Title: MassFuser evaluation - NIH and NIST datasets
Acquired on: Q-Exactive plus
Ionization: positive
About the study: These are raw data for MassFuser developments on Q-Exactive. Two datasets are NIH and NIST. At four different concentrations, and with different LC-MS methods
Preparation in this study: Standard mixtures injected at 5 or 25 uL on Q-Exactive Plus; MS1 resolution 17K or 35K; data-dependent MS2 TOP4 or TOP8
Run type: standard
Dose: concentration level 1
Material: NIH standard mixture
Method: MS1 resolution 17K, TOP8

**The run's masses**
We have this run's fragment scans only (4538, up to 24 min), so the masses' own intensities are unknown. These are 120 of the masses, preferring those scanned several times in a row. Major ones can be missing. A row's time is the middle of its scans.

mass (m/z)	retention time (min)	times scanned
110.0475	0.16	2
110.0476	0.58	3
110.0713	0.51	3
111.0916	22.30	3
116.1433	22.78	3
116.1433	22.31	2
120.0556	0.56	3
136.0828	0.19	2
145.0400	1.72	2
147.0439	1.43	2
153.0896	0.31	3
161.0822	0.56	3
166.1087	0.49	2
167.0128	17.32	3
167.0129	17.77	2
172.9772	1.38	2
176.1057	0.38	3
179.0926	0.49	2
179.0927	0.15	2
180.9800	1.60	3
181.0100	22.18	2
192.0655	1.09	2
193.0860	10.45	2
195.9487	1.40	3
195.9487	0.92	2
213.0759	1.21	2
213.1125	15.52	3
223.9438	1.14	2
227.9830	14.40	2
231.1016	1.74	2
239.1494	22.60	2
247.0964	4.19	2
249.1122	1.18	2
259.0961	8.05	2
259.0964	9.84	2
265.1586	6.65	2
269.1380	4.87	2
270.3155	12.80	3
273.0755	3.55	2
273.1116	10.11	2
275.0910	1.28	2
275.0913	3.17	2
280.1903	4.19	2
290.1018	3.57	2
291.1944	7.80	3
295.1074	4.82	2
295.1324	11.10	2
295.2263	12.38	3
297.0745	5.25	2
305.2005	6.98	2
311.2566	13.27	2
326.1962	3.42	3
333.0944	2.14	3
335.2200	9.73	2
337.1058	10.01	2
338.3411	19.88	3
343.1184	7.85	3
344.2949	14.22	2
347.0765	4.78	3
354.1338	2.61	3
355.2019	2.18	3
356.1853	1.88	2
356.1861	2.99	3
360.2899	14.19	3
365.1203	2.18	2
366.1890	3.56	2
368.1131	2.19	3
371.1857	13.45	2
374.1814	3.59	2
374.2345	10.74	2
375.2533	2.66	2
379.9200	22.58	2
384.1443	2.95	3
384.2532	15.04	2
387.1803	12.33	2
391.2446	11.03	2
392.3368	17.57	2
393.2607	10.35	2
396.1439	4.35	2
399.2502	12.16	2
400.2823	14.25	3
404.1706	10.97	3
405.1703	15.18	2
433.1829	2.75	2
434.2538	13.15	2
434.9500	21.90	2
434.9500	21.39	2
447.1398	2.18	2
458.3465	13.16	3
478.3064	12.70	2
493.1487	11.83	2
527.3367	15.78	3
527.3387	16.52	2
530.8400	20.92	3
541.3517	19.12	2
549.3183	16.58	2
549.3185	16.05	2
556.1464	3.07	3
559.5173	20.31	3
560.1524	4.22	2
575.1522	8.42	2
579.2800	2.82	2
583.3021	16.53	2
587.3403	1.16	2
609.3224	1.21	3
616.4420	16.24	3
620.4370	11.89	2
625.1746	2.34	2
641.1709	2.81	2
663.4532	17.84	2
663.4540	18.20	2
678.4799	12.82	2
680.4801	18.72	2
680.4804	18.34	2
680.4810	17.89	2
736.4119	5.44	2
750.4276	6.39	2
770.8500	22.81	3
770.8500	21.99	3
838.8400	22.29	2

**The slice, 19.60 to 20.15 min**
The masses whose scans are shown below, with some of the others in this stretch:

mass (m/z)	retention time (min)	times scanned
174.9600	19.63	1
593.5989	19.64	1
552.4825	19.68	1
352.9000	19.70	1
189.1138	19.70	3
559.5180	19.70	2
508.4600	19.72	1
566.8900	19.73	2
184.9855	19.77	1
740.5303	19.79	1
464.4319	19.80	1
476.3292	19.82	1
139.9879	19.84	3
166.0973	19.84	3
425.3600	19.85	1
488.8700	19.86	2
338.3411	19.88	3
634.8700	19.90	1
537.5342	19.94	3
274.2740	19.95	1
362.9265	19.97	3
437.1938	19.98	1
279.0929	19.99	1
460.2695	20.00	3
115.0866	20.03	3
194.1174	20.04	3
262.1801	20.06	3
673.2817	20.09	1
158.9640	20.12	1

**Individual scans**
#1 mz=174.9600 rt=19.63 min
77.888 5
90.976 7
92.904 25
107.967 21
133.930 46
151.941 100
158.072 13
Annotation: Reads as inorganic or metal-containing ion.

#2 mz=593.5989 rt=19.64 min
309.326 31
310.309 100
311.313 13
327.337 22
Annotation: Likely CCCCCCCCCCCCCCCCCC(=O)NCCNC(=O)CCCCCCCCCCCCCCCCC or a close isomer (C38H76N2O2, [M+H]+). Likely class: Fatty Acyls.
Peak formulas, by exact mass: 309.326: C20H41N2+; 310.309: C20H40NO+; 327.337: C20H43N2O+

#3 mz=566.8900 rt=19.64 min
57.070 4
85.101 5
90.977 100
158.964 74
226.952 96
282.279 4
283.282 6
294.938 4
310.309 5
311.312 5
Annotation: Reads as salt cluster ion.

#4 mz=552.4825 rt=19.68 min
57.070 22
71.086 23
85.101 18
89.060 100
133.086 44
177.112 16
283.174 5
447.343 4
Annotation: [M+NH4]+ of C30H62O7; a weak lead is CCCCCCCCCCCCCCCCCCOCCOCCOCCOCCOCCOCCO or something close to it. Likely class: Organooxygen compounds.
Peak formulas, by exact mass: 57.070: C4H9+; 71.086: C5H11+; 85.101: C6H13+; 283.174: C12H27O7+

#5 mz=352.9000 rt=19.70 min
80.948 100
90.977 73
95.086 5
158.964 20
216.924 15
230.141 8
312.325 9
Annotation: Reads as inorganic or metal-containing ion.

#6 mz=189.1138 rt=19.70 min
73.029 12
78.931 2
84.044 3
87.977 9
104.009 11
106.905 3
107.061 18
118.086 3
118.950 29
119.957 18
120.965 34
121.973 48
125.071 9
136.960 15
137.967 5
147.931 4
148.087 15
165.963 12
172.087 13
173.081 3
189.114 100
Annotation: Ion formula probably C10H13N4+. Another ion of the same compound would help confirm this. Much of the strong signal is not assigned to this ion.

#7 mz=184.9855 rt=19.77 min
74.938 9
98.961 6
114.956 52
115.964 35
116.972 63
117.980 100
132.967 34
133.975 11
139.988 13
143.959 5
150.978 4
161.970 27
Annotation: Reads as inorganic or metal-containing ion.

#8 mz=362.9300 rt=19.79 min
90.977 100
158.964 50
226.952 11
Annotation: Reads as salt cluster ion.

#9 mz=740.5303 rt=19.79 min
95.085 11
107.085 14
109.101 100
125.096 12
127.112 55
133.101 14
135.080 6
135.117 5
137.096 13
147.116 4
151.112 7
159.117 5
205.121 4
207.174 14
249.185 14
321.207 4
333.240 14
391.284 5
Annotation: C41H74NO10+; most likely C41H70O10 as [M+NH4]+. No structure assigned.
Peak formulas, by exact mass: 95.085: C7H11+; 107.085: C8H11+; 109.101: C8H13+; 125.096: C8H13O+; 127.112: C8H15O+; 133.101: C10H13+; 135.080: C9H11O+; 135.117: C10H15+; 137.096: C9H13O+; 147.116: C11H15+; 151.112: C10H15O+; 159.117: C12H15+; 207.174: C14H23O+; 249.185: C16H25O2+; 321.207: C19H29O4+; 391.284: C24H39O4+

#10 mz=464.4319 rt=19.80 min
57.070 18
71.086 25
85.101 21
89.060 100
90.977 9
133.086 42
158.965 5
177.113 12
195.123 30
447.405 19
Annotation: [M+NH4]+ of C26H54O5; a weak lead is 2-[2-[2-(2-octadecoxyethoxy)ethoxy]ethoxy]ethanol, CCCCCCCCCCCCCCCCCCOCCOCCOCCOCCO or something close to it. Likely class: Organooxygen compounds.
Peak formulas, by exact mass: 57.070: C4H9+; 71.086: C5H11+; 85.101: C6H13+; 195.123: C8H19O5+; 447.405: C26H55O5+ (NH3 lost)

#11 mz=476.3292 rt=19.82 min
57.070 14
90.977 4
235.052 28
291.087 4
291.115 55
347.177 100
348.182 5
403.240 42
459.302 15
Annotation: [M+NH4]+ of C28H43O3P; best candidate, uncertain: bis(2,4-ditert-butylphenyl) hydrogen phosphite, CC(C)(C)c1ccc(OP(O)Oc2ccc(C(C)(C)C)cc2C(C)(C)C)c(C(C)(C)C)c1. Likely class: Benzene and substituted derivatives.
Peak formulas, by exact mass: 57.070: C4H9+; 235.052: C12H12O3P+; 291.115: C16H20O3P+ (C12H27N lost); 347.177: C20H28O3P+ (C8H19N lost); 403.240: C24H36O3P+ (C4H11N lost); 459.302: C28H44O3P+ (NH3 lost)
Possible structures for C28H43O3P [M+NH4]+ (probability): bis(2,4-ditert-butylphenyl) hydrogen phosphite, CC(C)(C)c1ccc(OP(O)Oc2ccc(C(C)(C)C)cc2C(C)(C)C)c(C(C)(C)C)c1 (0.58); something else (0.42)

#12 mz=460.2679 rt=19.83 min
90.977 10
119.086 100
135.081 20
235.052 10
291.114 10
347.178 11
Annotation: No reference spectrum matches. No confident formula. Fragments with one fitting formula: 135.081 C9H11O+, 119.086 C9H11+.

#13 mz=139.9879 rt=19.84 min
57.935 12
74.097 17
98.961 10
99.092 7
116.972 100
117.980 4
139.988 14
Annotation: Reads as nickel adduct ion (NiC4H6N2+).

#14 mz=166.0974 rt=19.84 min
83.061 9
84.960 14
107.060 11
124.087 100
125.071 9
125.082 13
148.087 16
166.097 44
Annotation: C8H12N3O+; most likely C8H11N3O as [M+H]+. No structure assigned.
Peak formulas, by exact mass: 83.061: C4H7N2+ (C4H5NO lost); 107.060: C6H7N2+ (C2H5NO lost); 124.087: C6H10N3+ (C2H2O lost); 125.071: C6H9N2O+ (C2H3N lost); 148.087: C8H10N3+ (H2O lost); 166.097: C8H12N3O+ (precursor)
Possible structures for C8H11N3O [M+H]+ (probability): N-(2,5-dimethylpyrimidin-4-yl)acetamide, CC(=O)Nc1nc(C)ncc1C (in silico) (0.09); CC(=O)Nc1cnc(C)nc1C (in silico) (0.04); CC(=O)Nc1nc(C)cnc1C (in silico) (0.04); something else (0.83)

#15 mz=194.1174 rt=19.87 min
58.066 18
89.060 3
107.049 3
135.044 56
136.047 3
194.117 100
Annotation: [M]+ of C11H16NO2; best candidate, uncertain: (4-carboxyphenyl)methyl-trimethylazanium, C[N+](C)(C)Cc1ccc(C(=O)O)cc1.
Peak formulas, by exact mass: 58.066: C3H8N+ (C8H8O2 lost); 107.049: C7H7O+ (C4H9NO lost); 135.044: C8H7O2+ (C3H9N lost); 194.117: C11H16NO2+ (precursor)
Possible structures for C11H16NO2 [M]+ (probability): (4-carboxyphenyl)methyl-trimethylazanium, C[N+](C)(C)Cc1ccc(C(=O)O)cc1 (0.58); (3-carboxyphenyl)methyl-trimethylazanium, C[N+](C)(C)Cc1cccc(C(=O)O)c1 (0.06); something else (0.36)

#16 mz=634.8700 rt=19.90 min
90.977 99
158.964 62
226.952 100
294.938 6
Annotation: Reads as inorganic or metal-containing ion.

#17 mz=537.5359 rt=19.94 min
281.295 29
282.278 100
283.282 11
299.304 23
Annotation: [M+H]+ of C34H68N2O2; a weak lead is N-[2-(hexadecanoylamino)ethyl]hexadecanamide, CCCCCCCCCCCCCCCC(=O)NCCNC(=O)CCCCCCCCCCCCCCC or something close to it. Likely class: Fatty Acyls. A better scan would help confirm this.
Peak formulas, by exact mass: 281.295: C18H37N2+; 282.278: C18H36NO+

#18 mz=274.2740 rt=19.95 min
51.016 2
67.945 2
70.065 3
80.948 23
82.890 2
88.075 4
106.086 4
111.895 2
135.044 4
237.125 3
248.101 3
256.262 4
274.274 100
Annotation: Ion formula C16H36NO2+; adduct and structure open.

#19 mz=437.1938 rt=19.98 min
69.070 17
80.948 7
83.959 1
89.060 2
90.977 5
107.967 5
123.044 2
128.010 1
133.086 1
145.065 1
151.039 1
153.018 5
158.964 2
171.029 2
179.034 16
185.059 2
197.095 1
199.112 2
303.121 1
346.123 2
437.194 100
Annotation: Ion formula probably C24H30NaO6+.
Peak formulas, by exact mass: 69.070: C5H9+; 123.044: C7H7O2+; 145.065: C10H9O+; 151.039: C8H7O3+; 153.018: C7H5O4+; 171.029: C7H7O5+; 179.034: C9H7O4+; 185.059: C12H9O2+; 197.095: C12H14NaO+; 199.112: C14H15O+; 303.121: C15H20NaO5+ (C9H10O lost); 437.194: C24H30NaO6+ (precursor)

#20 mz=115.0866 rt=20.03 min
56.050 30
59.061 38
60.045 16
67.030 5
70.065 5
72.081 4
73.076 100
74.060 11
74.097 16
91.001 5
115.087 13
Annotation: C5H11N2O+; most likely C5H10N2O as [M+H]+. No structure assigned.
Peak formulas, by exact mass: 56.050: C3H6N+ (C2H5NO lost); 59.061: C2H7N2+ (C3H4O lost); 60.045: C2H6NO+ (C3H5N lost); 67.030: C3H3N2+; 70.065: C4H8N+ (CH3NO lost); 72.081: C4H10N+ (HNCO lost); 73.076: C3H9N2+ (C2H2O lost); 74.060: C3H8NO+ (C2H3N lost); 115.087: C5H11N2O+ (precursor)
Possible structures for C5H10N2O [M+H]+ (probability): N-(1-aminopropylidene)acetamide, CCC(N)=NC(C)=O (0.12); N-ethanimidoyl-N-methylacetamide, CC(=N)N(C)C(C)=O (0.05); something else (0.83)

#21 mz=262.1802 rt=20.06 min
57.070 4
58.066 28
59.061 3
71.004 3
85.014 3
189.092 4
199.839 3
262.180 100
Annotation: Ion formula C16H24NO2+; adduct and structure open. A better scan would help confirm this.
Peak formulas, by exact mass: 57.070: C4H9+; 58.066: C3H8N+; 262.180: C16H24NO2+ (precursor)

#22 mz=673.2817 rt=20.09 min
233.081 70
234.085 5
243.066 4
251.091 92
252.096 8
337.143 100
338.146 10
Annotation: Ion formula probably C42H41O8+.
Peak formulas, by exact mass: 233.081: C13H13O4+; 243.066: C14H11O4+; 251.091: C13H15O5+; 337.143: C21H21O4+

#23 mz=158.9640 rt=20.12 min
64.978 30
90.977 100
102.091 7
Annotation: Reads as salt cluster ion.

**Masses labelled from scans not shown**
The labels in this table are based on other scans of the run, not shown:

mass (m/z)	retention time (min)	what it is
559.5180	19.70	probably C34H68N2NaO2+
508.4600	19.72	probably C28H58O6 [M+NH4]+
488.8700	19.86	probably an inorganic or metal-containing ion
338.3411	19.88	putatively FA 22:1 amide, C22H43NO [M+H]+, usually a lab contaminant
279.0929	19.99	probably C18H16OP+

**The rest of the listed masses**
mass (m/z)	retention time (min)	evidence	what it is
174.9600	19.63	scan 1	probably an inorganic or metal-containing ion
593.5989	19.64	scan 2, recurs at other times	likely CCCCCCCCCCCCCCCCCC(=O)NCCNC(=O)CCCCCCCCCCCCCCCCC or an isomer, C38H76N2O2 [M+H]+, usually a lab contaminant (perhaps background, or a peak's tail)
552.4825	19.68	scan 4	tentatively CCCCCCCCCCCCCCCCCCOCCOCCOCCOCCOCCOCCO or an isomer, C30H62O7 [M+NH4]+, usually a lab contaminant
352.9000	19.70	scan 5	probably an inorganic or metal-containing ion
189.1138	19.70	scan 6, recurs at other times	tentatively C10H13N4+ (the spectrum may be mixed) (perhaps background, or a peak's tail)
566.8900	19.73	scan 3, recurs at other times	probably a salt cluster ion (perhaps background, or a peak's tail)
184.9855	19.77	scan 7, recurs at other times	probably an inorganic or metal-containing ion (perhaps background, or a peak's tail)
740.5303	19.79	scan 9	probably C41H70O10 [M+NH4]+
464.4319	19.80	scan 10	tentatively 2-[2-[2-(2-octadecoxyethoxy)ethoxy]ethoxy]ethanol or an isomer, C26H54O5 [M+NH4]+, usually a lab contaminant
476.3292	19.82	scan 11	tentatively bis(2,4-ditert-butylphenyl) hydrogen phosphite, C28H43O3P [M+NH4]+, usually a lab contaminant
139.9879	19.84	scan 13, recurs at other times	probably a nickel adduct ion (perhaps background, or a peak's tail)
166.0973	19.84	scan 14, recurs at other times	probably C8H11N3O [M+H]+ (perhaps background, or a peak's tail)
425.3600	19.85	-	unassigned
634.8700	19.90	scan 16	probably an inorganic or metal-containing ion
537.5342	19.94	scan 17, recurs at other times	tentatively N-[2-(hexadecanoylamino)ethyl]hexadecanamide or an isomer, C34H68N2O2 [M+H]+, usually a lab contaminant (perhaps background, or a peak's tail)
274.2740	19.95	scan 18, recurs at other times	probably C16H36NO2+ (perhaps background, or a peak's tail)
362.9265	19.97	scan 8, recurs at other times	probably a salt cluster ion (perhaps background, or a peak's tail)
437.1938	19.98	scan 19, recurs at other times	tentatively C24H30NaO6+ (perhaps background, or a peak's tail)
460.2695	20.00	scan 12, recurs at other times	unassigned (perhaps background, or a peak's tail)
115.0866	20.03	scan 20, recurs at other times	probably C5H10N2O [M+H]+ (perhaps background, or a peak's tail)
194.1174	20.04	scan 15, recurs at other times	tentatively (4-carboxyphenyl)methyl-trimethylazanium, C11H16NO2 [M]+, usually a lab contaminant (perhaps background, or a peak's tail)
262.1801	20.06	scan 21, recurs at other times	probably C16H24NO2+ (perhaps background, or a peak's tail)
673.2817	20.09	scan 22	tentatively C42H41O8+
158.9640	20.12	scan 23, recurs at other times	probably a salt cluster ion (perhaps background, or a peak's tail)